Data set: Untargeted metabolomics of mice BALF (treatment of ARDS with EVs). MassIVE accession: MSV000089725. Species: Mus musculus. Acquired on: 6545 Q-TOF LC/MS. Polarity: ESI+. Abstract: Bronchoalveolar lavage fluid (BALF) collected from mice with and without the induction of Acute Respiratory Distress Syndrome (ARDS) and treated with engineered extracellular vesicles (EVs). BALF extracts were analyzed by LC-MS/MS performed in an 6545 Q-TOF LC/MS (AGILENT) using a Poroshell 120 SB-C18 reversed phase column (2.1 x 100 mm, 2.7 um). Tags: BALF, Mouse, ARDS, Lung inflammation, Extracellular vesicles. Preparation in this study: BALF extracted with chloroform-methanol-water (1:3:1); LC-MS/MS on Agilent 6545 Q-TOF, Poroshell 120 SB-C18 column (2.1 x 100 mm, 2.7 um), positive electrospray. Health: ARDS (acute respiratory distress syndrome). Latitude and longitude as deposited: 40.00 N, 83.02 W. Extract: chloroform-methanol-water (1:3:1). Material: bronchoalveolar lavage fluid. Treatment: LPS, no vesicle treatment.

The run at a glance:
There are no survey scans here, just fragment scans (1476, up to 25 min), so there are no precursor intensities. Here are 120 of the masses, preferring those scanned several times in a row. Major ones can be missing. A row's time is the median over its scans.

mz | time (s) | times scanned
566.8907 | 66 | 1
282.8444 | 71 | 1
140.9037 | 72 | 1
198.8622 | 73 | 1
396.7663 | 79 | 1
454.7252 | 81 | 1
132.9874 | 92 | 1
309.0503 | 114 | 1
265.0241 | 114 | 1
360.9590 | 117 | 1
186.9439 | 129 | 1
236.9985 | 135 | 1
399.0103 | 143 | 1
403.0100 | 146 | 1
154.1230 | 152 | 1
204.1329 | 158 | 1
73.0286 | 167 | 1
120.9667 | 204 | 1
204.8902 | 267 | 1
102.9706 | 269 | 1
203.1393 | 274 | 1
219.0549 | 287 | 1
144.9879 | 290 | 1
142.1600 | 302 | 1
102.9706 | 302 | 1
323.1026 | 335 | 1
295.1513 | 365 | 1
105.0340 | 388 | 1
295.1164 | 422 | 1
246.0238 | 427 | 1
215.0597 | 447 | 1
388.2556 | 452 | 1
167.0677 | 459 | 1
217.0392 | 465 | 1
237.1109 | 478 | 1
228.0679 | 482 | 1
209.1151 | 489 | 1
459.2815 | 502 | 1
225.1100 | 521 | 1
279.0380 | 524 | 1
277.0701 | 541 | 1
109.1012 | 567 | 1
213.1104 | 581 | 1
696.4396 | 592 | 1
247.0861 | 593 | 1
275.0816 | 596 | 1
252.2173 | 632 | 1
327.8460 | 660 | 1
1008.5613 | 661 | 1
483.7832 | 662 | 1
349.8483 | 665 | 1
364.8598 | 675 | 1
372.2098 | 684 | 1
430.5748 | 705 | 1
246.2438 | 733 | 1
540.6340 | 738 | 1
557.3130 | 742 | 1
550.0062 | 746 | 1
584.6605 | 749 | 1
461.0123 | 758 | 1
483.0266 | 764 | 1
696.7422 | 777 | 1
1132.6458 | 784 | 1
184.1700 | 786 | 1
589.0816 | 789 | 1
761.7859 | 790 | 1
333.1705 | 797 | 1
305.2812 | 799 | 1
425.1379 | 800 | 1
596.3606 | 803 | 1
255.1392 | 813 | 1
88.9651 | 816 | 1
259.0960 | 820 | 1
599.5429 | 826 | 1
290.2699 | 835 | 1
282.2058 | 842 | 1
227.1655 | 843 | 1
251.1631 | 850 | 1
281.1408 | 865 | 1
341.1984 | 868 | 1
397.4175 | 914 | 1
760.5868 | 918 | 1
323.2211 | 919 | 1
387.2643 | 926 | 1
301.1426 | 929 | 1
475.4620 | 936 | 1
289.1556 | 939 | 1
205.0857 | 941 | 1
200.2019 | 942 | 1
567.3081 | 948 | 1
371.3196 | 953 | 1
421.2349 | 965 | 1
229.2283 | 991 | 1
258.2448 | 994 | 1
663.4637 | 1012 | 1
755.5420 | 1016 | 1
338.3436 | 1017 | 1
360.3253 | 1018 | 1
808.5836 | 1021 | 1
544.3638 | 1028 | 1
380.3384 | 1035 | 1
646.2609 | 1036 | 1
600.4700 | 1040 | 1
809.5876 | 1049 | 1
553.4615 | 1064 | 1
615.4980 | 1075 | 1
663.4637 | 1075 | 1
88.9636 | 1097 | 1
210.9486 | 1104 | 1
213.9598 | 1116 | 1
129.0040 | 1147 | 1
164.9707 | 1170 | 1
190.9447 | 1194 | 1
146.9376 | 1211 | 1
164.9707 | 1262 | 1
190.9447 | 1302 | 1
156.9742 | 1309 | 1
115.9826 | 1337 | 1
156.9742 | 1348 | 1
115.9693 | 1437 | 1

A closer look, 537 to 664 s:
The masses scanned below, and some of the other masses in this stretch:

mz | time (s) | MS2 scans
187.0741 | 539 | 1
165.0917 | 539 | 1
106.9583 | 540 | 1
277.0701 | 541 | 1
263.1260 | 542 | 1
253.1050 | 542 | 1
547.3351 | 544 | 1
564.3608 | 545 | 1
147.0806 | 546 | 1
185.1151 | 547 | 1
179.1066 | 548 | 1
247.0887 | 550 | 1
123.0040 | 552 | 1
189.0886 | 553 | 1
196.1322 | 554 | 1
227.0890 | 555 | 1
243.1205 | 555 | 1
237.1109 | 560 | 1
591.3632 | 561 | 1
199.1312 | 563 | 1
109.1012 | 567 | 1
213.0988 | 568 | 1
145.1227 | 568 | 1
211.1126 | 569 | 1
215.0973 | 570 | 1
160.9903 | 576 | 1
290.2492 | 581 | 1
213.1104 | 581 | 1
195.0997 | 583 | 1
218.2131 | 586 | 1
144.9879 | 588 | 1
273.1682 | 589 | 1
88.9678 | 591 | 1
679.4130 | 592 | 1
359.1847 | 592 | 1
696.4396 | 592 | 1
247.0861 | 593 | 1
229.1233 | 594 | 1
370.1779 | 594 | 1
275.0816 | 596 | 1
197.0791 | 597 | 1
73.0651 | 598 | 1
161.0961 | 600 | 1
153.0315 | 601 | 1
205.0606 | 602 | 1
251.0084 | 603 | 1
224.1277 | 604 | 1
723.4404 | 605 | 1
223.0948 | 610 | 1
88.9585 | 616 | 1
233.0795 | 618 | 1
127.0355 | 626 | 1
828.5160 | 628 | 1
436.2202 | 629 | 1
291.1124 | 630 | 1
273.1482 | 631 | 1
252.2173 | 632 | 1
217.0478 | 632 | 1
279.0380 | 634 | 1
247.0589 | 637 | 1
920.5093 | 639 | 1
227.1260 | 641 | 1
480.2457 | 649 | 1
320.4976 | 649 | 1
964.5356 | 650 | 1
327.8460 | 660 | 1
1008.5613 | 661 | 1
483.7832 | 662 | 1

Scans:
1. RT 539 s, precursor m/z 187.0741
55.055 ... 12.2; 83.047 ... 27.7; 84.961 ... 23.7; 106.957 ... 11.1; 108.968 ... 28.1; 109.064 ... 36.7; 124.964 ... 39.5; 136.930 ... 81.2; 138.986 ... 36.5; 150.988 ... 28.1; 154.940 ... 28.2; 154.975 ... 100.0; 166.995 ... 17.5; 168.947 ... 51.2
Composition C10H12NaO2+; not identified further. This ion alone may not settle the call. Much of the strong signal is not assigned to this ion.

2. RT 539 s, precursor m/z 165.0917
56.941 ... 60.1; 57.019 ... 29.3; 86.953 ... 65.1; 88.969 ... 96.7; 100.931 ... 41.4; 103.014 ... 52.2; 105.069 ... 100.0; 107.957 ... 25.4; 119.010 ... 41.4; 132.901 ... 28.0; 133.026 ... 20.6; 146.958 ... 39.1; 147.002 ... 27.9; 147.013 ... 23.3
C10H13O2+; most likely C10H12O2 as [M+H]+. No structure assigned. Much of the strong signal is not assigned to this ion.

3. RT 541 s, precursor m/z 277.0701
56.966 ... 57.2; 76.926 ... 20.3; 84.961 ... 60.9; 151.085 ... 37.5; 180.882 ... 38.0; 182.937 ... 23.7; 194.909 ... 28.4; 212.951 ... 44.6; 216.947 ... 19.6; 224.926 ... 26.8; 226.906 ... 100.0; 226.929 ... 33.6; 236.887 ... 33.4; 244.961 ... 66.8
Best ion formula, uncertain: C12H14NaO6+. This ion alone may not settle the call. Much of the strong signal is not assigned to this ion.

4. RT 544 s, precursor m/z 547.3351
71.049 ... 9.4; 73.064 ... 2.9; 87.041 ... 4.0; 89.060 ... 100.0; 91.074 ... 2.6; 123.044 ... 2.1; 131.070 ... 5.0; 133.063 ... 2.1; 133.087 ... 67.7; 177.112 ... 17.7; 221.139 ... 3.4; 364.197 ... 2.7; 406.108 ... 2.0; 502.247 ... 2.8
[M+H]+ of C24H50O13; probably dodecaethylene glycol, OCCOCCOCCOCCOCCOCCOCCOCCOCCOCCOCCOCCO or a near isomer. Likely class: Organooxygen compounds.
Ranked candidates for C24H50O13 [M+H]+: 0.47 dodecaethylene glycol, OCCOCCOCCOCCOCCOCCOCCOCCOCCOCCOCCOCCO; 0.53 other
Fragment ions: m/z 71.049 C4H7O+; m/z 89.060 C4H9O2+; m/z 131.070 C6H11O3+; m/z 133.087 C6H13O3+; m/z 177.112 C8H17O4+

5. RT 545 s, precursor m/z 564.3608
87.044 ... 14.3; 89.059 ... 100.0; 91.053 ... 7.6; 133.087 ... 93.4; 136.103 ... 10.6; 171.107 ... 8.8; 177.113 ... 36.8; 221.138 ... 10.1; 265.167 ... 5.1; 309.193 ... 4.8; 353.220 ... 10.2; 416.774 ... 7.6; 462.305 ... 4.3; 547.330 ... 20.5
Comes out with scan 4, and the two masses fit one molecule, C24H50O13, as [M+H]+ there and [M+NH4]+ here. Level 3: C24H50O13 | [M+NH4]+ | dodecaethylene glycol or isomer | OCCOCCOCCOCCOCCOCCOCCOCCOCCOCCOCCOCCO. Class: Organic oxygen compounds > Organooxygen compounds.
Fragment ions: m/z 87.044 C4H7O2+; m/z 89.059 C4H9O2+; m/z 133.087 C6H13O3+; m/z 177.113 C8H17O4+; m/z 221.138 C10H21O5+; m/z 309.193 C14H29O7+; m/z 547.330 C24H51O13+

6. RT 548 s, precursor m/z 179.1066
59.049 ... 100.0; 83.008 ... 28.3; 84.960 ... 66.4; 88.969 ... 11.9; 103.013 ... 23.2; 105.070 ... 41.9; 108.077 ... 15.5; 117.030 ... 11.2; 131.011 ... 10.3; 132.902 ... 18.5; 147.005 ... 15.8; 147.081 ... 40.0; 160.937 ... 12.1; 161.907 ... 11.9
C11H15O2+; most likely C11H14O2 as [M+H]+. No structure assigned. Much of the strong signal is not assigned to this ion.

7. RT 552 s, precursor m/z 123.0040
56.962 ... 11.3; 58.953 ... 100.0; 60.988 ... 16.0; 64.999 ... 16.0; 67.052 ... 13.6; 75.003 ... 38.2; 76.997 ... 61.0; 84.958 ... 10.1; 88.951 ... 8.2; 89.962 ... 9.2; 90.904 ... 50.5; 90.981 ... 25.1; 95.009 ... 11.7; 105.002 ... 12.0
Likely inorganic or metal-containing ion. This scan alone may not settle the call.

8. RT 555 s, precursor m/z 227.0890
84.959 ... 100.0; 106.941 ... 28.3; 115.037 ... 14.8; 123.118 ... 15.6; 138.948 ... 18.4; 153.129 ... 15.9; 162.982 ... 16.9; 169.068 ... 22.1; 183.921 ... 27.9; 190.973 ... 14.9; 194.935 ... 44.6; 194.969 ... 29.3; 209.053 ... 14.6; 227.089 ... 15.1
Formula: undetermined. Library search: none.

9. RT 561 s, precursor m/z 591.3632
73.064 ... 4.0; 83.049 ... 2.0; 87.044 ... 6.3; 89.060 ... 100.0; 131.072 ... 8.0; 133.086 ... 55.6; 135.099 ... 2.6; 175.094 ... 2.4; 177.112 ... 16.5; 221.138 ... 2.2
HO-PEG13-OH, C26H54O14, [M+H]+, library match (level 2). SMILES OCCOCCOCCOCCOCCOCCOCCOCCOCCOCCOCCOCCOCCO.
Fragment ions: m/z 87.044 C4H7O2+; m/z 89.060 C4H9O2+ (*CCOCCO); m/z 131.072 C6H11O3+; m/z 133.086 C6H13O3+ (*CCOCCOCCO); m/z 177.112 C8H17O4+ (*CCOCCOCCOCCO); m/z 221.138 C10H21O5+ (*CCOCCOCCOCCOCCO)

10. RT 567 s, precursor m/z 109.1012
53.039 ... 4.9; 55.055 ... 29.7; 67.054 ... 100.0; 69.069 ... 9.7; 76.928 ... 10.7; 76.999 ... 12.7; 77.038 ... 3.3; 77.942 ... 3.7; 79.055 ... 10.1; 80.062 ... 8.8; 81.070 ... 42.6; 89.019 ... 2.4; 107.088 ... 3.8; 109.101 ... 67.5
Composition C8H13+; not identified further.
Fragment ions: m/z 53.039 C4H5+; m/z 55.055 C4H7+; m/z 67.054 C5H7+; m/z 69.069 C5H9+; m/z 79.055 C6H7+; m/z 81.070 C6H9+; m/z 109.101 C8H13+ precursor

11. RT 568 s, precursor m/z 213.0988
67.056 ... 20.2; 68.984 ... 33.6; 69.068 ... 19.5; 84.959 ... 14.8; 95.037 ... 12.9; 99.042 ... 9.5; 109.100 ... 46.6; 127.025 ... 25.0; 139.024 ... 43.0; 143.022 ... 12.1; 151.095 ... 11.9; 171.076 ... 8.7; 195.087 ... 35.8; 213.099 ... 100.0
Best ion formula, uncertain: C7H17O7+. This scan alone may not settle the call.

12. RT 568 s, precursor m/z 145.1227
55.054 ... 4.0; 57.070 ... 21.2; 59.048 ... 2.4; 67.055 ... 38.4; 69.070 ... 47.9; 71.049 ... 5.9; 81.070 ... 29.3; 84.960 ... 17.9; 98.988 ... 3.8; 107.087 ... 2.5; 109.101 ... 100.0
C8H17O2+; most likely C8H16O2 as [M+H]+. No structure assigned.
Fragment ions: m/z 57.070 C4H9+; m/z 67.055 C5H7+; m/z 69.070 C5H9+; m/z 71.049 C4H7O+; m/z 81.070 C6H9+; m/z 109.101 C8H13+

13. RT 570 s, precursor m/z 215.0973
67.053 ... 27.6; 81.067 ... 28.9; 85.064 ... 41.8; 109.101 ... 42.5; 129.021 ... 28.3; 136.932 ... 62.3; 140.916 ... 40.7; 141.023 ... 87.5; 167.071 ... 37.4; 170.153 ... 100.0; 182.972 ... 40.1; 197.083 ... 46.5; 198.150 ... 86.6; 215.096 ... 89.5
Formula: undetermined. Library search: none.

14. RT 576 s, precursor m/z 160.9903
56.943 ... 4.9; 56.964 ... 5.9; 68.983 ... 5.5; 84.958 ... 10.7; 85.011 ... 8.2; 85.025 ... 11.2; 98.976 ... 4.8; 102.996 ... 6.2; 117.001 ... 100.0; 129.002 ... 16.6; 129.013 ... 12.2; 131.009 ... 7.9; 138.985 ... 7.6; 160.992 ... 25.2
Ranked ion formulas (unconfirmed): C5H5O4S+, score 0.11. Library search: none.

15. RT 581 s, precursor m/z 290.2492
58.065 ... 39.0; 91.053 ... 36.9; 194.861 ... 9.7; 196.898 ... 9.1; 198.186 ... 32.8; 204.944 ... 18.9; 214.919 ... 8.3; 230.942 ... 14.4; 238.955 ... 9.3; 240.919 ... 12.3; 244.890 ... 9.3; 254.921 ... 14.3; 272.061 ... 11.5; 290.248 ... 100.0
C19H32NO+; most likely C19H31NO as [M+H]+. No structure assigned.

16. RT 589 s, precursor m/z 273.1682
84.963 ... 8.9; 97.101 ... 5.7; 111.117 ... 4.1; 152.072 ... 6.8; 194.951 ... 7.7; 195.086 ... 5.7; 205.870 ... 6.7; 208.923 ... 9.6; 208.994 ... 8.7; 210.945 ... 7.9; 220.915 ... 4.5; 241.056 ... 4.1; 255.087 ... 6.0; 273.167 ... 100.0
Formula: undetermined. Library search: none.

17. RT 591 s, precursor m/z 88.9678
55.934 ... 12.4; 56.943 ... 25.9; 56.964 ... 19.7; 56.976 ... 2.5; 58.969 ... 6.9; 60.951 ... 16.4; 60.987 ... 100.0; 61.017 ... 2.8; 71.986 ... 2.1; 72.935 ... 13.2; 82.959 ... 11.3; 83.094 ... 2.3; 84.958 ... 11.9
Likely inorganic or metal-containing ion.

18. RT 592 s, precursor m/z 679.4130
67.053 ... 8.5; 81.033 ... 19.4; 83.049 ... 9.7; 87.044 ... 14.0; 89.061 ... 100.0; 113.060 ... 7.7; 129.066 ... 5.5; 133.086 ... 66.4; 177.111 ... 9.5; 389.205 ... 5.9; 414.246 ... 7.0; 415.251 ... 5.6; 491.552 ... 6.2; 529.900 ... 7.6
[M+H]+ of C30H62O16; a weak lead is HO-PEG15-OH, OCCOCCOCCOCCOCCOCCOCCOCCOCCOCCOCCOCCOCCOCCOCCO or something close to it.
Ranked candidates for C30H62O16 [M+H]+: 0.36 HO-PEG15-OH, OCCOCCOCCOCCOCCOCCOCCOCCOCCOCCOCCOCCOCCOCCOCCO; 0.64 other
Fragment ions: m/z 81.033 C5H5O+; m/z 83.049 C5H7O+; m/z 87.044 C4H7O2+; m/z 89.061 C4H9O2+; m/z 113.060 C6H9O2+; m/z 133.086 C6H13O3+; m/z 389.205 C15H33O11+; m/z 415.251 C18H39O10+

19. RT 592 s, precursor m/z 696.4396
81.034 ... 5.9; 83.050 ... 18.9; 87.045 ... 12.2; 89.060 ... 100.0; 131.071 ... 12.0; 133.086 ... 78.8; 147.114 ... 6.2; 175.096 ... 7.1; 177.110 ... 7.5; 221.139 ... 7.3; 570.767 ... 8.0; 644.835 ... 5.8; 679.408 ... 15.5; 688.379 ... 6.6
Comes out with scan 18, and together they fit one molecule, C30H62O16, as [M+H]+ there and [M+NH4]+ here. HO-PEG15-OH, OCCOCCOCCOCCOCCOCCOCCOCCOCCOCCOCCOCCOCCOCCOCCO; C30H62O16, [M+NH4]+. No standard was run. Likely class: Organooxygen compounds.
Ranked candidates for C30H62O16 [M+NH4]+: 0.94 HO-PEG15-OH, OCCOCCOCCOCCOCCOCCOCCOCCOCCOCCOCCOCCOCCOCCOCCO; 0.06 other
Fragment ions: m/z 81.034 C5H5O+; m/z 83.050 C5H7O+; m/z 87.045 C4H7O2+; m/z 89.060 C4H9O2+ (*CCOCCO); m/z 131.071 C6H11O3+; m/z 133.086 C6H13O3+ (*CCOCCOCCO); m/z 175.096 C8H15O4+; m/z 221.139 C10H21O5+ (*CCOCCOCCOCCOCCO); m/z 679.408 C30H63O16+

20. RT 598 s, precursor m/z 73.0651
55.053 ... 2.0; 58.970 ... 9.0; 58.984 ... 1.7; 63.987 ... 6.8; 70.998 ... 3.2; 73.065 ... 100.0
C4H9O+; most likely C4H8O as [M+H]+. No structure assigned.

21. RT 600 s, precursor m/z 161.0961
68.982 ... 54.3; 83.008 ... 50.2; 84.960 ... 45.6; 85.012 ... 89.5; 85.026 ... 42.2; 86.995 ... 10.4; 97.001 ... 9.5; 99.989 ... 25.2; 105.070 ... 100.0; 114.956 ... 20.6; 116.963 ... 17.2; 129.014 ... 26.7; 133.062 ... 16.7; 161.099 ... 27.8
Best ion formula, uncertain: C11H13O+. This scan alone may not settle the call. Much of the strong signal is not assigned to this ion.

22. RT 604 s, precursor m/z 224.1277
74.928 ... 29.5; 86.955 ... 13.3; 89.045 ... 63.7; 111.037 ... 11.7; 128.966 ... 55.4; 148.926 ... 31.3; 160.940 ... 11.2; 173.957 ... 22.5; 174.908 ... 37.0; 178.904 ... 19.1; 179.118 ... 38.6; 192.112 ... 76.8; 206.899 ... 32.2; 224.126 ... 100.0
Best ion formula, uncertain: C10H19NNaO3+. This ion alone may not settle the call. Much of the strong signal is not assigned to this ion.

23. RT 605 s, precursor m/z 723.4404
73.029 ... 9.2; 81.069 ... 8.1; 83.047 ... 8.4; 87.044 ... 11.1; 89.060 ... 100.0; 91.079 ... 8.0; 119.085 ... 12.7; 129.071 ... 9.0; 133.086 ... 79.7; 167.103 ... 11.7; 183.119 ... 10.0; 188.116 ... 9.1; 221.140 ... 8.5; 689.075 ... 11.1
Likely HO-PEG16-OH, OCCOCCOCCOCCOCCOCCOCCOCCOCCOCCOCCOCCOCCOCCOCCOCCO (C32H66O17, [M+H]+).
Ranked candidates for C32H66O17 [M+H]+: 0.85 HO-PEG16-OH, OCCOCCOCCOCCOCCOCCOCCOCCOCCOCCOCCOCCOCCOCCOCCOCCO; 0.15 other
Fragment ions: m/z 73.029 C3H5O2+; m/z 81.069 C6H9+; m/z 87.044 C4H7O2+; m/z 89.060 C4H9O2+ (*CCOCCO); m/z 119.085 C9H11+; m/z 129.071 C10H9+; m/z 133.086 C6H13O3+ (*CCOCCOCCO); m/z 221.140 C10H21O5+ (*CCOCCOCCOCCOCCO)

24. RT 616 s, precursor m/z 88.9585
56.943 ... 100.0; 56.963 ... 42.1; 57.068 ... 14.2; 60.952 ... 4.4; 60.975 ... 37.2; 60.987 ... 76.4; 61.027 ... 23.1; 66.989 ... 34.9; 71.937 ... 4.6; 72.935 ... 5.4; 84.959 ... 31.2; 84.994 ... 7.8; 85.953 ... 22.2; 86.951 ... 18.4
Likely inorganic or metal-containing ion.

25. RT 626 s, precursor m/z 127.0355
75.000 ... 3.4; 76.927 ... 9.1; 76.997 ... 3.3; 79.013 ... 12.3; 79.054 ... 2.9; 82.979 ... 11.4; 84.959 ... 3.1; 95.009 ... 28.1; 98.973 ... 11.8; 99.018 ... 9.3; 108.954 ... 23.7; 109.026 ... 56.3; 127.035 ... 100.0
Reads as magnesium adduct ion (MgC3H7N2O2+). This scan alone may not settle the call.

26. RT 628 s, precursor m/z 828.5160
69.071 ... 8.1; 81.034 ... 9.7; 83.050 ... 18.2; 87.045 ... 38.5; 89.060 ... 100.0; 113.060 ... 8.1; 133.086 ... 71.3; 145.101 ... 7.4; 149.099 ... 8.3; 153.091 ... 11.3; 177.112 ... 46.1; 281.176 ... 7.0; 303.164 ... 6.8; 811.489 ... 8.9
Best ion formula, uncertain: C36H78NO19+.
Ranked candidates for C36H74O19 [M+NH4]+: 0.39 OCCOCCOCCOCCOCCOCCOCCOCCOCCOCCOCCOCCOCCOCCOCCOCCOCCOCCO; 0.61 other
Fragment ions: m/z 69.071 C5H9+; m/z 81.034 C5H5O+; m/z 83.050 C5H7O+; m/z 87.045 C4H7O2+; m/z 89.060 C4H9O2+; m/z 113.060 C6H9O2+; m/z 133.086 C6H13O3+; m/z 145.101 C11H13+; m/z 153.091 C9H13O2+; m/z 177.112 C8H17O4+; m/z 281.176 C16H25O4+; m/z 811.489 C36H75O19+

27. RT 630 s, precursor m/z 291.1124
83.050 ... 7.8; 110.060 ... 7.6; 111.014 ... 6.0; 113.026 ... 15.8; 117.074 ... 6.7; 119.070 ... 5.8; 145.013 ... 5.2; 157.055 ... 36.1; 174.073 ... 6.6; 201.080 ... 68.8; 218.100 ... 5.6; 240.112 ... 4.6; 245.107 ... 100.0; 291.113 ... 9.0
Mass differences fit CH2O2 to 245.107. Ranked ion formulas (unconfirmed): C10H19N4O4S+, score 0.33. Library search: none.

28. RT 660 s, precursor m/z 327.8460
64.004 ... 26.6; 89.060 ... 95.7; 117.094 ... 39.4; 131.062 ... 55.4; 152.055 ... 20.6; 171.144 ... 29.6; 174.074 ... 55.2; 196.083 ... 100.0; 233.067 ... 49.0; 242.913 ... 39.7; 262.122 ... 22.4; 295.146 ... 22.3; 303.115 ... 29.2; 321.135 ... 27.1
Formula: undetermined. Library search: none.

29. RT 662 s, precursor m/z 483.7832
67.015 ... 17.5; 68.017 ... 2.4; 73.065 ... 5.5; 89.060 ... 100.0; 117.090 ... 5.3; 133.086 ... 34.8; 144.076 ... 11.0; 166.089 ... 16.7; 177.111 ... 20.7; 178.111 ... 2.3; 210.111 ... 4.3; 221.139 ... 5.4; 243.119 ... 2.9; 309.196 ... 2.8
Formula: undetermined. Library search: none.

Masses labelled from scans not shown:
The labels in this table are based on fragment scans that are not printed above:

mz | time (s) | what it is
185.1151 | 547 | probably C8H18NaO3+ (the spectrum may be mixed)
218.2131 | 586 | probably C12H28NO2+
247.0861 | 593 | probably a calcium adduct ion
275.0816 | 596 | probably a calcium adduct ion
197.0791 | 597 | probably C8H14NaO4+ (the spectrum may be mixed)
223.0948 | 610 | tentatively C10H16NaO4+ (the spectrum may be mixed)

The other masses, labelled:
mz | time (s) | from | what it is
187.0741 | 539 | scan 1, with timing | probably [M+Na]+ of the molecule that gives 165.0917 (C10H12O2)
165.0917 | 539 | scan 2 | probably C10H12O2 [M+H]+ (the spectrum may be mixed)
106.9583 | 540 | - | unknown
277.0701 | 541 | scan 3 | tentatively C12H14NaO6+ (the spectrum may be mixed)
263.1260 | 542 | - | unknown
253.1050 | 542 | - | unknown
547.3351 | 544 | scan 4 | likely dodecaethylene glycol or an isomer, C24H50O13 [M+H]+, usually a lab contaminant
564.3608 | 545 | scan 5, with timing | probably [M+NH4]+ of the molecule that gives 547.3351 (likely dodecaethylene glycol or an isomer), usually a lab contaminant
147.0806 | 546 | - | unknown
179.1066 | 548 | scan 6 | probably C11H14O2 [M+H]+ (the spectrum may be mixed)
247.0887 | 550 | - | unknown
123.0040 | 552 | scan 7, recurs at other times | probably an inorganic or metal-containing ion (perhaps background, or a peak's tail)
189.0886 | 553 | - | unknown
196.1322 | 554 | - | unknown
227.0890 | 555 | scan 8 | unknown
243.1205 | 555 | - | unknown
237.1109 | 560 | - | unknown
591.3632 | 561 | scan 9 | putatively HO-PEG13-OH, C26H54O14 [M+H]+, usually a lab contaminant
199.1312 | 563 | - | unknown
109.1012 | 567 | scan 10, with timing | probably [M+H-2H2O]+ of the molecule that gives 145.1227 (C8H16O2)
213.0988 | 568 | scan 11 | tentatively C7H17O7+
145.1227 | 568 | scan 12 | probably C8H16O2 [M+H]+
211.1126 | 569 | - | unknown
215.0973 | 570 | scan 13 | unknown
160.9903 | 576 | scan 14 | unknown
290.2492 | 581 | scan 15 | probably C19H31NO [M+H]+
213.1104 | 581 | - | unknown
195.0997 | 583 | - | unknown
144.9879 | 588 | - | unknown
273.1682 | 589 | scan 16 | unknown
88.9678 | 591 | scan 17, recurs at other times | probably an inorganic or metal-containing ion (perhaps background, or a peak's tail)
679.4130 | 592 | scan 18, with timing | probably [M+H]+ of the molecule that gives 696.4396 (HO-PEG15-OH), usually a lab contaminant
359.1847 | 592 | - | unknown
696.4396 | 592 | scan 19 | HO-PEG15-OH, C30H62O16 [M+NH4]+, usually a lab contaminant
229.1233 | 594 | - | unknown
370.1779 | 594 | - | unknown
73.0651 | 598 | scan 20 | probably C4H8O [M+H]+
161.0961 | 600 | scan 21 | tentatively C11H13O+ (the spectrum may be mixed)
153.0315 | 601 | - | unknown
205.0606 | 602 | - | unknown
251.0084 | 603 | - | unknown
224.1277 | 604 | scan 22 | tentatively C10H19NNaO3+ (the spectrum may be mixed)
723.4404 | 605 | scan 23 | likely HO-PEG16-OH, C32H66O17 [M+H]+, usually a lab contaminant
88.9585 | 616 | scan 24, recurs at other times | probably an inorganic or metal-containing ion (perhaps background, or a peak's tail)
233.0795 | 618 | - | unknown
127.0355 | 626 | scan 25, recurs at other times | probably a magnesium adduct ion (perhaps background, or a peak's tail)
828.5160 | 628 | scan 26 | tentatively C36H78NO19+
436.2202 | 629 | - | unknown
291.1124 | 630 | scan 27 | unknown
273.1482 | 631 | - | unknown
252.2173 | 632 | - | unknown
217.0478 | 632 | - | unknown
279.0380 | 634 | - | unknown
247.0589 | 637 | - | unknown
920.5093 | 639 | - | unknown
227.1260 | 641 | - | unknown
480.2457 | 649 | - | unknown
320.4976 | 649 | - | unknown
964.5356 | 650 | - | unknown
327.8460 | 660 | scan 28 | unknown
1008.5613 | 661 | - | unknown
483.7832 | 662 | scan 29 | unknown

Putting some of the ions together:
- At 539 s, 2 masses probably come from one molecule, C10H12O2: 165.0917 [M+H]+ and 187.0741 [M+Na]+.
- At 544 s, 2 masses probably come from one molecule, likely dodecaethylene glycol or an isomer (C24H50O13), usually a lab contaminant: 547.3351 [M+H]+ and 564.3608 [M+NH4]+.
- At 568 s, 2 masses probably come from one molecule, C8H16O2: 145.1227 [M+H]+ and 109.1012 [M+H-2H2O]+.
- At 592 s, 2 masses probably come from one molecule, HO-PEG15-OH (C30H62O16), usually a lab contaminant: 696.4396 [M+NH4]+ and 679.4130 [M+H]+.